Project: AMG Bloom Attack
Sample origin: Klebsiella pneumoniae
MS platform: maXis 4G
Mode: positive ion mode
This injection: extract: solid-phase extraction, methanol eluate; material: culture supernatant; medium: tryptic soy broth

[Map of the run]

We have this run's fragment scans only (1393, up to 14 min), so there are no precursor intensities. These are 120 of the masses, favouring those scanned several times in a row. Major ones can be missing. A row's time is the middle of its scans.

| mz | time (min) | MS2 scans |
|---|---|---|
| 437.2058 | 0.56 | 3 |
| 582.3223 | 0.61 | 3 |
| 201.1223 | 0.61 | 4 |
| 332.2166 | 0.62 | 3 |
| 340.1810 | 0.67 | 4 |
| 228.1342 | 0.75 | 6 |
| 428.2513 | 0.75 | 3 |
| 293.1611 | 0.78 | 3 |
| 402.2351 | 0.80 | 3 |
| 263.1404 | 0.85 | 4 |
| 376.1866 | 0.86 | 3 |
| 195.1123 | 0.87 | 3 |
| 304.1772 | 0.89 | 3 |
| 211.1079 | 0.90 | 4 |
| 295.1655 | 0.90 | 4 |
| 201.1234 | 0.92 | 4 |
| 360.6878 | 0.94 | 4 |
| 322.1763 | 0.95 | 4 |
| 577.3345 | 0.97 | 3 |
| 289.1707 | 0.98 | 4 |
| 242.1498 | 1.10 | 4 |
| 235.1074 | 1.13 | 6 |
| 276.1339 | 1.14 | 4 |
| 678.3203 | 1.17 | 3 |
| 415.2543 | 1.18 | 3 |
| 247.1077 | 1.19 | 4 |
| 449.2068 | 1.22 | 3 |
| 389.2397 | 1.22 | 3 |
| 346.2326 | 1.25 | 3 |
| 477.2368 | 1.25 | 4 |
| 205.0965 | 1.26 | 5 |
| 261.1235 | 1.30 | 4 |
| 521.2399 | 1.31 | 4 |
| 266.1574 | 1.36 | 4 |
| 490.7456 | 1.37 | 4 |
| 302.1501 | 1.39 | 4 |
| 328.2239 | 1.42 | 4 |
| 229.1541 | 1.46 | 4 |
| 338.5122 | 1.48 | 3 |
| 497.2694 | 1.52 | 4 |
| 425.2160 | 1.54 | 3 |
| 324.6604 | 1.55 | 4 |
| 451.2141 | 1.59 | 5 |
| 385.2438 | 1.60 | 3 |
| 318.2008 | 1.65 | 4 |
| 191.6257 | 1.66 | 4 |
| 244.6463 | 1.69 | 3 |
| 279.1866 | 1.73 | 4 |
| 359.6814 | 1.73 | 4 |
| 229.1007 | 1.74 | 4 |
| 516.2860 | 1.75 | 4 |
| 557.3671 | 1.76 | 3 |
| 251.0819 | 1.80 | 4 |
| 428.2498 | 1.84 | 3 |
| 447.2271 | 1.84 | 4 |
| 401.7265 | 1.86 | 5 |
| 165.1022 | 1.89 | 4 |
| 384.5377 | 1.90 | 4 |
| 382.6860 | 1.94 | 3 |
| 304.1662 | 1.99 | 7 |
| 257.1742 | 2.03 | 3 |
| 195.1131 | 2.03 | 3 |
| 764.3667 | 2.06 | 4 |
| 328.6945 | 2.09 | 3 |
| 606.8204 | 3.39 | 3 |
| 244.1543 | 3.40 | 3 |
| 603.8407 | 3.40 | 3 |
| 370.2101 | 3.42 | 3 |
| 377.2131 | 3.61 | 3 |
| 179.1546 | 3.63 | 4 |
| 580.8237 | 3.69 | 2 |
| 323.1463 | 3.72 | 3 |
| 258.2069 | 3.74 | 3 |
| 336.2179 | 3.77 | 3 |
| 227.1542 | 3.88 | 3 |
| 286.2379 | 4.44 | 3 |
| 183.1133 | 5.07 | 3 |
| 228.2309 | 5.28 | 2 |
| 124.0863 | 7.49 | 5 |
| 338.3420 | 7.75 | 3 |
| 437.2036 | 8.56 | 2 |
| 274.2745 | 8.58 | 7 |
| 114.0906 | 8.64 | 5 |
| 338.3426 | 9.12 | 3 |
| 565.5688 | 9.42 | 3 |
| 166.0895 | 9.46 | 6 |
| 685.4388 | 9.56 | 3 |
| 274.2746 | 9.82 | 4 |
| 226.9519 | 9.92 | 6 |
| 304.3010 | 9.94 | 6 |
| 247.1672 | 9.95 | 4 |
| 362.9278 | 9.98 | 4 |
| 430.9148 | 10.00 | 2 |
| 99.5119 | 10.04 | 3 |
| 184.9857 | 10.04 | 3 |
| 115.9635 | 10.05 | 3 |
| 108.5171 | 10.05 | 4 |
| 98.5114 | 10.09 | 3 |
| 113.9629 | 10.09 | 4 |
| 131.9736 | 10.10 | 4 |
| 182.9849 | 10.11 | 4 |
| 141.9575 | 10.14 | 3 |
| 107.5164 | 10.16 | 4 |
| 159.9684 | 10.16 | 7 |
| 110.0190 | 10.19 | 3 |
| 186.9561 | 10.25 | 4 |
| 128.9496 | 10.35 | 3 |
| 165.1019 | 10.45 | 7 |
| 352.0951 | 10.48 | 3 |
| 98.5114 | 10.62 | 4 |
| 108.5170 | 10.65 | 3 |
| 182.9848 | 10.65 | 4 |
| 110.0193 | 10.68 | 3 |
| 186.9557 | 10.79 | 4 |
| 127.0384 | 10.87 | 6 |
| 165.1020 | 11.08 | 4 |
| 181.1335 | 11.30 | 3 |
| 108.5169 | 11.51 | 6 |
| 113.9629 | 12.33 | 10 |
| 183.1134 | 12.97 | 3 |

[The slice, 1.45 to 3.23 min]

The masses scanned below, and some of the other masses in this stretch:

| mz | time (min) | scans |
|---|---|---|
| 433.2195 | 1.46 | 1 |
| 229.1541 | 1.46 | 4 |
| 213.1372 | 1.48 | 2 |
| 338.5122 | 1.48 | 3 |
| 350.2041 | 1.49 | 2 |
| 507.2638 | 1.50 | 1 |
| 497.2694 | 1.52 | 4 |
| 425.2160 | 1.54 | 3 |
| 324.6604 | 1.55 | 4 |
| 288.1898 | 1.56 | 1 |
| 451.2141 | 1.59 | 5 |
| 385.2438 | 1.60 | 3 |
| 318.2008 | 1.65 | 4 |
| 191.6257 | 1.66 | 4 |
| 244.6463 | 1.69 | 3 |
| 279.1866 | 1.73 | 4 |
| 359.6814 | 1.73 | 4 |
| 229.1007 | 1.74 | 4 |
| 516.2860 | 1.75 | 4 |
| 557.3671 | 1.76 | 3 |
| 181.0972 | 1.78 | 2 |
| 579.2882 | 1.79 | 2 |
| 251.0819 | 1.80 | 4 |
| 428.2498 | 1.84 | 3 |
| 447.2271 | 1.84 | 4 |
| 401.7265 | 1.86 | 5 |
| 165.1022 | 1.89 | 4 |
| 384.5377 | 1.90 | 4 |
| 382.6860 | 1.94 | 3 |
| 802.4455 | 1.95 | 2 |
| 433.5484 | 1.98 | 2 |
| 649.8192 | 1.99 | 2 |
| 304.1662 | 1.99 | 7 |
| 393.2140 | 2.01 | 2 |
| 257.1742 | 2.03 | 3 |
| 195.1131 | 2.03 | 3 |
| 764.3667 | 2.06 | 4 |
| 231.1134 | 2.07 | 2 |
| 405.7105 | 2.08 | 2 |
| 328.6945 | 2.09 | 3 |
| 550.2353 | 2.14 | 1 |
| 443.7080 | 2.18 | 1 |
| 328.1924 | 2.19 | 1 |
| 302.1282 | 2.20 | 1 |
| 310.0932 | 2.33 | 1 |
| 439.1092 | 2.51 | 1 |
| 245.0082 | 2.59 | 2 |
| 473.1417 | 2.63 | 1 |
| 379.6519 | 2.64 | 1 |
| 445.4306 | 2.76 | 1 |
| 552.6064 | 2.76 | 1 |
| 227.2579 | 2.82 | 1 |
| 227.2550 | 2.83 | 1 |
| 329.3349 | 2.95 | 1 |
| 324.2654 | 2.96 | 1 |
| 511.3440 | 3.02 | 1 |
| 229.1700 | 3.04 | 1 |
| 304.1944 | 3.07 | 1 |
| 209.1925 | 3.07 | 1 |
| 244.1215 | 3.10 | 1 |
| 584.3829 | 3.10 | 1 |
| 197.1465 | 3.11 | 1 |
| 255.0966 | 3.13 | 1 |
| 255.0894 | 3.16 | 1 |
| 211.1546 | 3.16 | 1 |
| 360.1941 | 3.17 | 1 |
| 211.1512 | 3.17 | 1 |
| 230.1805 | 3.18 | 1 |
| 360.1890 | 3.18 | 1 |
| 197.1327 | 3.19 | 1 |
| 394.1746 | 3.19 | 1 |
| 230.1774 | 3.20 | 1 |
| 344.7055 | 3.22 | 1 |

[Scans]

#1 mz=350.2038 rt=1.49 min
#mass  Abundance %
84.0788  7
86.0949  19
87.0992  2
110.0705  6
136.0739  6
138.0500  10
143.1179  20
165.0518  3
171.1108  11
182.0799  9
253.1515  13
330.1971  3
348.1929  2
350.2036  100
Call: Ion formula probably C16H29N3NaO4+. A better scan would help confirm this. Confidence 0.74.
Possible structures for C16H29N3O4 [M+Na]+ (probability): Ile-Val-Pro, CCC(C)C(N)C(=O)NC(C(=O)N1CCCC1C(=O)O)C(C)C 0.05 | Val-Leu-Pro, CC(C)CC(NC(=O)C(N)C(C)C)C(=O)N1CCCC1C(=O)O 0.05 | Leu-Val-Pro, CC(C)CC(N)C(=O)NC(C(=O)N1CCCC1C(=O)O)C(C)C 0.05 | Val-Ile-Pro, CCC(C)C(NC(=O)C(N)C(C)C)C(=O)N1CCCC1C(=O)O 0.04 | something else 0.81

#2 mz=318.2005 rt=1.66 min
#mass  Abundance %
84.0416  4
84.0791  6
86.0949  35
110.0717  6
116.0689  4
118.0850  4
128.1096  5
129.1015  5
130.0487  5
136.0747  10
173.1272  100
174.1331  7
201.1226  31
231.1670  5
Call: Fragments: 201.1226 C9H17N2O3+, 173.1272 C8H17N2O2+, 136.0747 C8H10NO+, 110.0717 C5H8N3+, 86.0949 C5H12N+, 84.0791 C5H10N+. Likely formula C14H27N3O5 ([M+H]+, ion C14H28N3O5+). Confidence 0.97. Likely class: Carboxylic acids and derivatives.
Possible structures for C14H27N3O5 [M+H]+ (probability): Ser-Leu-Val, CC(C)CC(NC(=O)C(N)CO)C(=O)NC(C(=O)O)C(C)C 0.19 | Ser-Ile-Val, CCC(C)C(NC(=O)C(N)CO)C(=O)NC(C(=O)O)C(C)C 0.11 | something else 0.70

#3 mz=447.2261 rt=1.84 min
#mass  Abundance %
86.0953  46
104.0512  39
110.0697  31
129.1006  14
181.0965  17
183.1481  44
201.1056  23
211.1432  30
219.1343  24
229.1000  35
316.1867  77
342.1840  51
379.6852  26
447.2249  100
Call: Fragment formulas: 342.1840 C16H28N3O3S+, 316.1867 C14H26N3O5+, 183.1481 C10H19N2O+, 110.0697 C5H8N3+, 104.0512 C4H10NS+, 86.0953 C5H12N+. Likely formula C19H34N4O6S ([M+H]+, ion C19H35N4O6S+). Confidence 0.98.
Possible structures for C19H34N4O6S [M+H]+ (probability): CSCCC(N)C(=O)N1CCCC1C(=O)NC(CC(C)C)C(=O)NC(CO)C(=O)O (in silico) 0.08 | CCC(C)C(NC(=O)C1CCCN1C(=O)C(N)CCSC)C(=O)NC(CO)C(=O)O (in silico) 0.07 | something else 0.85

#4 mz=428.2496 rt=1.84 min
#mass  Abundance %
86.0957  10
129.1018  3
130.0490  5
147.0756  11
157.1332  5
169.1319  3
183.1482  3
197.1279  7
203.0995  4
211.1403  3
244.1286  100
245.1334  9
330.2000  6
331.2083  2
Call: Assigned product ions: 244.1286 C10H18N3O4+, 197.1279 C10H17N2O2+, 147.0756 C5H11N2O3+, 86.0957 C5H12N+. Likely formula C19H33N5O6 ([M+H]+, ion C19H34N5O6+). Confidence 0.97. Likely class: Polypeptides.
Possible structures for C19H33N5O6 [M+H]+ (probability): CCC(C)C(NC(=O)C(C)N)C(=O)N1CCCC1C(=O)NC(CCC(N)=O)C(=O)O (in silico) 0.14 | CC(C)CC(NC(=O)C(C)N)C(=O)N1CCCC1C(=O)NC(CCC(N)=O)C(=O)O (in silico) 0.09 | something else 0.77

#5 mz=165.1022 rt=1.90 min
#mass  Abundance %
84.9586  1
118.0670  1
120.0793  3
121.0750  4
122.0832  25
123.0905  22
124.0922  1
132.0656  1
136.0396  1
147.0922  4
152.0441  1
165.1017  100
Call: Fragment formulas: 147.0922 C9H11N2+, 123.0905 C7H11N2+, 121.0750 C7H9N2+, 120.0793 C8H10N+. Likely formula C9H12N2O ([M+H]+, ion C9H13N2O+). Confidence 1.00. Likely class: Diazines.

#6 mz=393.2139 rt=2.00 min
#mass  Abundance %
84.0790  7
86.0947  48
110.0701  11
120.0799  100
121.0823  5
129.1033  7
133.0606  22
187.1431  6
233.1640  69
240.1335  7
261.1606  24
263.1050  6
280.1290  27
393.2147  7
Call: Assigned product ions: 233.1640 C14H21N2O+, 120.0799 C8H10N+, 86.0947 C5H12N+. Tentatively Leu-Phe-Asn, CC(C)CC(N)C(=O)NC(Cc1ccccc1)C(=O)NC(CC(N)=O)C(=O)O or a related isomer (C19H28N4O5, [M+H]+). Confidence 0.52. Likely class: Polypeptides.
Possible structures for C19H28N4O5 [M+H]+ (probability): Leu-Phe-Asn, CC(C)CC(N)C(=O)NC(Cc1ccccc1)C(=O)NC(CC(N)=O)C(=O)O 0.07 | Ile-Phe-Asn, CCC(C)C(N)C(=O)NC(Cc1ccccc1)C(=O)NC(CC(N)=O)C(=O)O 0.04 | something else 0.89

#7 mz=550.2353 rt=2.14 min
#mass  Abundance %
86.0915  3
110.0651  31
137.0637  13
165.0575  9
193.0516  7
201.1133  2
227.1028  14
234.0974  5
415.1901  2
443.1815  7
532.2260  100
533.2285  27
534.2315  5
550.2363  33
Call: Mass differences fit H2O to 532.2260. Candidate ion formulas, none certain: C27H34F2N3O7+, score 0.11.

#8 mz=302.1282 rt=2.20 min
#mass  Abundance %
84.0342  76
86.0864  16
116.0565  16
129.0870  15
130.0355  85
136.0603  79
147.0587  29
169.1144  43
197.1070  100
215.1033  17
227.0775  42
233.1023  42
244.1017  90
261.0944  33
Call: Unassigned.

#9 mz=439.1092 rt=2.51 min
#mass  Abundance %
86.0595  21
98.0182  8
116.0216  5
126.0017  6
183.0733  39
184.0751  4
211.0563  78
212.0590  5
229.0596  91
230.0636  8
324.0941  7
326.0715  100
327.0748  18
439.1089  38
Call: Low-mass fragments fit 86.0595 C4H8NO+. Candidate ion formulas, none certain: C17H19N4O10+, score 0.09.

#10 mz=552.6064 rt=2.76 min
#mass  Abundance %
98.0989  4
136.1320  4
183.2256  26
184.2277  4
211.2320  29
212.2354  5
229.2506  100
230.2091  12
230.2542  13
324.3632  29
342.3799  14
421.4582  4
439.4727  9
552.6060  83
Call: Candidate ion formulas, none certain: C37H78NO+, score 0.31.

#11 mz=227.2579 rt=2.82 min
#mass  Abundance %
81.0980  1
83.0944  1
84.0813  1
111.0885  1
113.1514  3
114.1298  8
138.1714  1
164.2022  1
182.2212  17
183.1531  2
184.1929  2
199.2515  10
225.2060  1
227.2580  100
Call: Unknown.

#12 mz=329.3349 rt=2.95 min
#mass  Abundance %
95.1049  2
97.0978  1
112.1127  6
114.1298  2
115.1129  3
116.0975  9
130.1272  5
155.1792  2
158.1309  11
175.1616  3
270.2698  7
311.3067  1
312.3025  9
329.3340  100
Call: Low-mass fragments fit 115.1129 C7H15O+, 112.1127 C7H14N+.

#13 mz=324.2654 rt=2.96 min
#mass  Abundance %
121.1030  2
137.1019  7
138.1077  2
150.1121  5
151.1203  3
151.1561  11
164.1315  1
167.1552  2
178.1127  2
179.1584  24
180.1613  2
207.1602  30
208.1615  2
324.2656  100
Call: Low-mass fragments fit 167.1552 C10H19N2+.

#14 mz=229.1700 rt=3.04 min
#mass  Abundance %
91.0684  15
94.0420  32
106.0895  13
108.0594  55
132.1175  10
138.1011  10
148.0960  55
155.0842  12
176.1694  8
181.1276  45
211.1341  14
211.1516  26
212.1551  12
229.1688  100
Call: Not annotated.

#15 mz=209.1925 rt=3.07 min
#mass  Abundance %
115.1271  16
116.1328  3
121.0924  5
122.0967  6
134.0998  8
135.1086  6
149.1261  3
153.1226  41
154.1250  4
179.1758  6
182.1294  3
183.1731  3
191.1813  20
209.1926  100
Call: Mass differences fit H2O to 191.1813.

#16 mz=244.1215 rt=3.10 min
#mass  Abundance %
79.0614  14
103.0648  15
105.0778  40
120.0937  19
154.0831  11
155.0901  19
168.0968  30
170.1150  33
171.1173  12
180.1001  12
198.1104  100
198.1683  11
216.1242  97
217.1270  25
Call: Mass differences fit CO to 216.1242.

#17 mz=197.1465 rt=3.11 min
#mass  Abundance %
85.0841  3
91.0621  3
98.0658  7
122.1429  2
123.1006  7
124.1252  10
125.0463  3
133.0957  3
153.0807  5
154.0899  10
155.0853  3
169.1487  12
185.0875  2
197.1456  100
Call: Unassigned.

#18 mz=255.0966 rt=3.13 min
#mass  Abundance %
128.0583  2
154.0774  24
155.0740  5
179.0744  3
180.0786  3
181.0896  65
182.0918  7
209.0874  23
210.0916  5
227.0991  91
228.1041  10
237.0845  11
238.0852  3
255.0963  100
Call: Mass differences fit H2O to 237.0845, CO to 227.0991.

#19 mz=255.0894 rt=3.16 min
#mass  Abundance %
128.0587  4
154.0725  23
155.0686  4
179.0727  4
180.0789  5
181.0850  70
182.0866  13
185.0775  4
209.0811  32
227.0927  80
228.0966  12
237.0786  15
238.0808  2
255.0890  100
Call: Mass differences fit H2O to 237.0786, CO to 227.0927. Candidate ion formulas, none certain: C11H16N2O3P+, score 0.13; C13H11N4O2+, score 0.09.

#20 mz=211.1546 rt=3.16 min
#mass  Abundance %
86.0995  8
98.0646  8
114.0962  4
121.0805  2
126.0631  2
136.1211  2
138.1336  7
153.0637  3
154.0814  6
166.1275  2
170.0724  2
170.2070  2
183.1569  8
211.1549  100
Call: Mass differences fit C2H5NO2 to 136.1211.

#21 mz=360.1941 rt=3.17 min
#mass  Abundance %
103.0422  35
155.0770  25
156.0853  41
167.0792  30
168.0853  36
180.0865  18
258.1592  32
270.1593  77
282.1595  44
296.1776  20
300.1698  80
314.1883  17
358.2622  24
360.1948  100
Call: Mass differences fit CH2O2 to 314.1883, C2H4O2 to 300.1698, CH2O2 + H2O to 296.1776. Candidate ion formulas, none certain: C17H31NO5P+, score 0.68. If right, neutral C17H30NO5P, [M+H]+. Under C17H31NO5P+: fragments: 314.1883 C16H29NO3P+, 300.1698 C15H27NO3P+.

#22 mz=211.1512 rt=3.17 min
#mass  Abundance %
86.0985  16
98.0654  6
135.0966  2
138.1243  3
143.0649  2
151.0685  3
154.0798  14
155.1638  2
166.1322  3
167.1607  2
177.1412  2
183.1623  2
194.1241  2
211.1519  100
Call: Mass differences fit NH3 to 194.1241, CO2 to 167.1607.

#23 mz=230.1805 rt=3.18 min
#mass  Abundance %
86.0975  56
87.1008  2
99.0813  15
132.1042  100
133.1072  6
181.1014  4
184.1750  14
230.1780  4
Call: Mass differences fit CH2O2 to 184.1750.

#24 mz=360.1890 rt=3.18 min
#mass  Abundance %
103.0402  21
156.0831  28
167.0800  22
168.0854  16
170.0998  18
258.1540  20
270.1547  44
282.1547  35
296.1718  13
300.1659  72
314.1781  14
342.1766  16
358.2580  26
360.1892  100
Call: Mass differences fit H2O to 342.1766, C2H4O2 to 300.1659, CH2O2 + H2O to 296.1718.

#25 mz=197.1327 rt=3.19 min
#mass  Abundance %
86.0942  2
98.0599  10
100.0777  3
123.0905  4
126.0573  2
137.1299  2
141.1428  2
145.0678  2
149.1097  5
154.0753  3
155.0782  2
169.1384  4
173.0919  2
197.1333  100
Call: Mass differences fit CO to 169.1384.

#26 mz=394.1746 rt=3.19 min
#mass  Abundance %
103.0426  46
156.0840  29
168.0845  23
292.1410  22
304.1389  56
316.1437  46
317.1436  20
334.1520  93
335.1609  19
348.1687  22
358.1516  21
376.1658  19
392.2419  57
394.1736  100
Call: Mass differences fit 2 H2O to 358.1516, CH2O2 to 348.1687, C2H4O2 to 334.1520.

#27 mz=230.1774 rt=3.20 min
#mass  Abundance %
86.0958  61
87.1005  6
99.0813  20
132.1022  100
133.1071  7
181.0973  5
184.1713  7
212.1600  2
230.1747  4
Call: Fragment formulas: 132.1022 C6H14NO2+, 99.0813 C6H11O+, 86.0958 C5H12N+. Likely formula C12H23NO3 ([M+H]+, ion C12H24NO3+). Confidence 1.00. Likely class: Carboxylic acids and derivatives.

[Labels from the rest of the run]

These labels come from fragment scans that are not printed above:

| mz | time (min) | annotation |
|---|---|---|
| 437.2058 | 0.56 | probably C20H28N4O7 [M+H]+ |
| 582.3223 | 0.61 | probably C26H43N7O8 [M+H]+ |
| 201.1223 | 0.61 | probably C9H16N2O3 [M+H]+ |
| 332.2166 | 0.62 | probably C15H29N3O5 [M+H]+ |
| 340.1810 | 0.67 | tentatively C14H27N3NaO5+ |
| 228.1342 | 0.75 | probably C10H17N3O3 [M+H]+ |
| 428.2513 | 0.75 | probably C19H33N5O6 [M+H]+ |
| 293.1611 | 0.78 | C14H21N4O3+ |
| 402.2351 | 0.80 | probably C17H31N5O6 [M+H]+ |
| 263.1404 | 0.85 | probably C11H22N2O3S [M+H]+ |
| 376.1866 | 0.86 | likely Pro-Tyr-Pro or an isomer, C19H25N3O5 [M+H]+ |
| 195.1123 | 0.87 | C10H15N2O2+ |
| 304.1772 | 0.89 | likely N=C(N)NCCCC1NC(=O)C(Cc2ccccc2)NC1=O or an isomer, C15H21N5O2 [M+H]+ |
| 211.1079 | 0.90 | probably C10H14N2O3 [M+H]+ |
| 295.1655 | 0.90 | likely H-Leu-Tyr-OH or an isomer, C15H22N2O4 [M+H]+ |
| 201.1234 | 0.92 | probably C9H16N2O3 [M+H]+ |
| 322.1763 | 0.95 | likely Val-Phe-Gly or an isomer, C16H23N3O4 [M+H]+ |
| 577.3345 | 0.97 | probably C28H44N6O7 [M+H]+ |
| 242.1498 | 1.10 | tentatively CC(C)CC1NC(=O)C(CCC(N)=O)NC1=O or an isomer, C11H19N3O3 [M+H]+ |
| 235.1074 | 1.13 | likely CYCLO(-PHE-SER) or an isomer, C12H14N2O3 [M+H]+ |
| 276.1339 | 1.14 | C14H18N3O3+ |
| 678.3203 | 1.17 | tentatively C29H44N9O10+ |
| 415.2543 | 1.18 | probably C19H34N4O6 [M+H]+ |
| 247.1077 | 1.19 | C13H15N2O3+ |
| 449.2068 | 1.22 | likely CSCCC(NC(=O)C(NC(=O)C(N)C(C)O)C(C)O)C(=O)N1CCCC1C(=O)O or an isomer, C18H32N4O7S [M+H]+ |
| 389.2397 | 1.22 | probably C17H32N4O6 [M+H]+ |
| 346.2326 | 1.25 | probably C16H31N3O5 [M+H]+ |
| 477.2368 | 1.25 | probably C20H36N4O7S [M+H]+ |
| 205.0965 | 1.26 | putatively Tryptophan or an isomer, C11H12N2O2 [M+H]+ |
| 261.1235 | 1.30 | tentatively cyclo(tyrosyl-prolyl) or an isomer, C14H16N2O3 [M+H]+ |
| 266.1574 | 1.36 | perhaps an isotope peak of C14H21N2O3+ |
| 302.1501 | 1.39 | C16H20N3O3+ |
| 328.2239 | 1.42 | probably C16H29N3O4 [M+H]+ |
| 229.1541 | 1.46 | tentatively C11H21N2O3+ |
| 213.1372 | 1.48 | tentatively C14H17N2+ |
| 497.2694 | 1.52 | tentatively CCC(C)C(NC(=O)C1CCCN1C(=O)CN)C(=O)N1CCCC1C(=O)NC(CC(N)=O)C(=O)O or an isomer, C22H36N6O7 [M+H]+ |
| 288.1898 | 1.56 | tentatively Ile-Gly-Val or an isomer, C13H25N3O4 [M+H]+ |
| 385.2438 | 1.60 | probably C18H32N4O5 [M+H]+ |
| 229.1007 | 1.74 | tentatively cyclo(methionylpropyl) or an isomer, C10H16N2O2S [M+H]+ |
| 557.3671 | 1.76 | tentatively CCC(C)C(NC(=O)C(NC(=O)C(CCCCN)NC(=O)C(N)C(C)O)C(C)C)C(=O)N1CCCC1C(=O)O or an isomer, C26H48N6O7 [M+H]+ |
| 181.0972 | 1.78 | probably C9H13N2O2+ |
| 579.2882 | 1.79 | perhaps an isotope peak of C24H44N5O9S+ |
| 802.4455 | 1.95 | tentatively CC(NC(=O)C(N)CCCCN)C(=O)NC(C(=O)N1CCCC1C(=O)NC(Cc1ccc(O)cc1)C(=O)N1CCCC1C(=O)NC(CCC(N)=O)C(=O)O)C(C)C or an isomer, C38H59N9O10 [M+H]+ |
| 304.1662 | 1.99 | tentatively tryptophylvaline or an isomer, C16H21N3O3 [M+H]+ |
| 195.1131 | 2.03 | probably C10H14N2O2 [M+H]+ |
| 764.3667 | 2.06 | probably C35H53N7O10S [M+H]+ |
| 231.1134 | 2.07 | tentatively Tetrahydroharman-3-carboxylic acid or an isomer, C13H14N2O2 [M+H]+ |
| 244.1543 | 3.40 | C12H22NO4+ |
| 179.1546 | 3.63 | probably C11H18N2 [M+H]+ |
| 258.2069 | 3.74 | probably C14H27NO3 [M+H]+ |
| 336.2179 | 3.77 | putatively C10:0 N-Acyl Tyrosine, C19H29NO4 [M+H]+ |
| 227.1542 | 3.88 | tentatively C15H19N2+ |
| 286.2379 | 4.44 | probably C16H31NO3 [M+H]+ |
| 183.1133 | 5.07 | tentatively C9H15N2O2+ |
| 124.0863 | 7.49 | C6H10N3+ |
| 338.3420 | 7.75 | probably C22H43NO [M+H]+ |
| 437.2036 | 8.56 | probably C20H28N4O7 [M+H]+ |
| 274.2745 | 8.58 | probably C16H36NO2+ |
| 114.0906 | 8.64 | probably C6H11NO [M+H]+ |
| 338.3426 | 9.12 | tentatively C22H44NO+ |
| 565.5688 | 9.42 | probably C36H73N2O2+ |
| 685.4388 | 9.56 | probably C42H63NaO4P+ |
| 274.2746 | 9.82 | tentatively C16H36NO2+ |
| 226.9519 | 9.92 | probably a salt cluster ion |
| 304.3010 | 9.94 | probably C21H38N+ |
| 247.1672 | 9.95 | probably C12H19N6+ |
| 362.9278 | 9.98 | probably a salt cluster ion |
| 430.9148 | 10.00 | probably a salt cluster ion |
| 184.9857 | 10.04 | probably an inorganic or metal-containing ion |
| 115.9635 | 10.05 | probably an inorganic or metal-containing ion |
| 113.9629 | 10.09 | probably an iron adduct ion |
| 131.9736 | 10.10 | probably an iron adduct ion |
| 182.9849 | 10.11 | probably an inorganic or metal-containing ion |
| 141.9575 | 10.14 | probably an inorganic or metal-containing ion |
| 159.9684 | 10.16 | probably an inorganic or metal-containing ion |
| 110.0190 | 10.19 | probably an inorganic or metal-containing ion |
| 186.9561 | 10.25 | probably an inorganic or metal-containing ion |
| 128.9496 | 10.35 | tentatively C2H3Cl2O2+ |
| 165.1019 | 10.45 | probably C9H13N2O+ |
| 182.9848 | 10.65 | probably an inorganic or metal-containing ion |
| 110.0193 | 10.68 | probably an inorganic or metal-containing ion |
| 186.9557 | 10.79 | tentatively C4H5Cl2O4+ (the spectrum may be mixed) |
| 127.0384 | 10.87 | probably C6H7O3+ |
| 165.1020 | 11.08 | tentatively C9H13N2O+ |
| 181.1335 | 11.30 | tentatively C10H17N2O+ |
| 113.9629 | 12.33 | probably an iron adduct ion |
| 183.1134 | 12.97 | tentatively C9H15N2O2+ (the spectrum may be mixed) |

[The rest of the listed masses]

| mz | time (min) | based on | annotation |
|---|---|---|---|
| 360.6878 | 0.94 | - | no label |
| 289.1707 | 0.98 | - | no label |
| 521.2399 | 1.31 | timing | probably [2M+H]+ of the molecule that gives 261.1235 (tentatively cyclo(tyrosyl-prolyl) or an isomer) |
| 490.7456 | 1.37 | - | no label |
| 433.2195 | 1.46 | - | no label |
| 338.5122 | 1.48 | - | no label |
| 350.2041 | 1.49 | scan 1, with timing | probably [M+Na]+ of the molecule that gives 328.2239 (C16H29N3O4) |
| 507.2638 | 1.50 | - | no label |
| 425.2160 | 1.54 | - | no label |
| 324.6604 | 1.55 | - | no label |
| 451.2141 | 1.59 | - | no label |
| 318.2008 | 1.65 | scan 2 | probably C14H27N3O5 [M+H]+ |
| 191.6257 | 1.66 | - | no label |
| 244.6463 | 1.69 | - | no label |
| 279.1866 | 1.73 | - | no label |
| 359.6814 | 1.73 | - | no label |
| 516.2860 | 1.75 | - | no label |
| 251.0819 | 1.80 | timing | probably [M+Na]+ of the molecule that gives 229.1007 (tentatively cyclo(methionylpropyl) or an isomer) |
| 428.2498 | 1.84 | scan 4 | probably C19H33N5O6 [M+H]+ |
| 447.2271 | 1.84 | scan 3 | probably C19H34N4O6S [M+H]+ |
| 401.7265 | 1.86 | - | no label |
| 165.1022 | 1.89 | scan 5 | probably C9H12N2O [M+H]+ |
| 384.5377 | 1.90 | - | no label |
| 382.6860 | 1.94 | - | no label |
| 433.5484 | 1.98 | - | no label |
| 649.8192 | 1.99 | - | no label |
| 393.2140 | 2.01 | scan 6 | tentatively Leu-Phe-Asn or an isomer, C19H28N4O5 [M+H]+ |
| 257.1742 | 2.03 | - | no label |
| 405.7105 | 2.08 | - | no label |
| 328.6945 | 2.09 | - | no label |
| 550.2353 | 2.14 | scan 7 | no label |
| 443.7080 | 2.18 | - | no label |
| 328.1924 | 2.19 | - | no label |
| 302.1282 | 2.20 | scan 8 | no label |
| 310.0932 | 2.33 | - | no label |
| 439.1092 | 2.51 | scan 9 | no label |
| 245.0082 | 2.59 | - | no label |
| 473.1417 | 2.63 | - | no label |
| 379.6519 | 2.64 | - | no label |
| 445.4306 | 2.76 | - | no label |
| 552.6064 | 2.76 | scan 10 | no label |
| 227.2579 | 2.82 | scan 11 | no label |
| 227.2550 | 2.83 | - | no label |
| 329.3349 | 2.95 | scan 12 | no label |
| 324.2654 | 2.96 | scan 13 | no label |
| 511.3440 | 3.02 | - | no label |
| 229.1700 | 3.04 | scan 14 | no label |
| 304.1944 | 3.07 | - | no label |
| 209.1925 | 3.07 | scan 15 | no label |
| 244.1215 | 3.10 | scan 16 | no label |
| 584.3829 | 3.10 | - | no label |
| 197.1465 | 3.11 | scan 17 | no label |
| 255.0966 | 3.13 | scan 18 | no label |
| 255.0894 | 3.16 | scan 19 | no label |
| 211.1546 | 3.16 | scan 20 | no label |
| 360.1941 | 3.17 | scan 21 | no label |
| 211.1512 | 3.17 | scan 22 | no label |
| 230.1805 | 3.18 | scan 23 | no label |
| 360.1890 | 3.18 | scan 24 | no label |
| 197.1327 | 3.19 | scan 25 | no label |
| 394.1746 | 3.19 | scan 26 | no label |
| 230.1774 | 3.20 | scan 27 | probably C12H23NO3 [M+H]+ |
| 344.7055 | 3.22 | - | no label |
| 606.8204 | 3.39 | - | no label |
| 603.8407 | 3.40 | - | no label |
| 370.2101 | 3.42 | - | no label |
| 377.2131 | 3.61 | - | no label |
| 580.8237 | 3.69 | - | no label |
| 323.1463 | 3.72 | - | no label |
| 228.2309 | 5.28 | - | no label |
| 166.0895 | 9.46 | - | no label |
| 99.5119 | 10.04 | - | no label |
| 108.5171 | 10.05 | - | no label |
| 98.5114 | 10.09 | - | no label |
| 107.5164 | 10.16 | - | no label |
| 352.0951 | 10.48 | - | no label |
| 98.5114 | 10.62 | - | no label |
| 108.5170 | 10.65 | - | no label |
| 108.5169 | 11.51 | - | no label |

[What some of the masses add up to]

- At 1.30 min, 2 masses probably come from one molecule, tentatively cyclo(tyrosyl-prolyl) or an isomer (C14H16N2O3): 261.1235 [M+H]+ and 521.2399 [2M+H]+.
- At 1.42 min, 2 masses probably come from one molecule, C16H29N3O4: 328.2239 [M+H]+ and 350.2041 [M+Na]+.
- At 1.74 min, 2 masses probably come from one molecule, tentatively cyclo(methionylpropyl) or an isomer (C10H16N2O2S): 229.1007 [M+H]+ and 251.0819 [M+Na]+.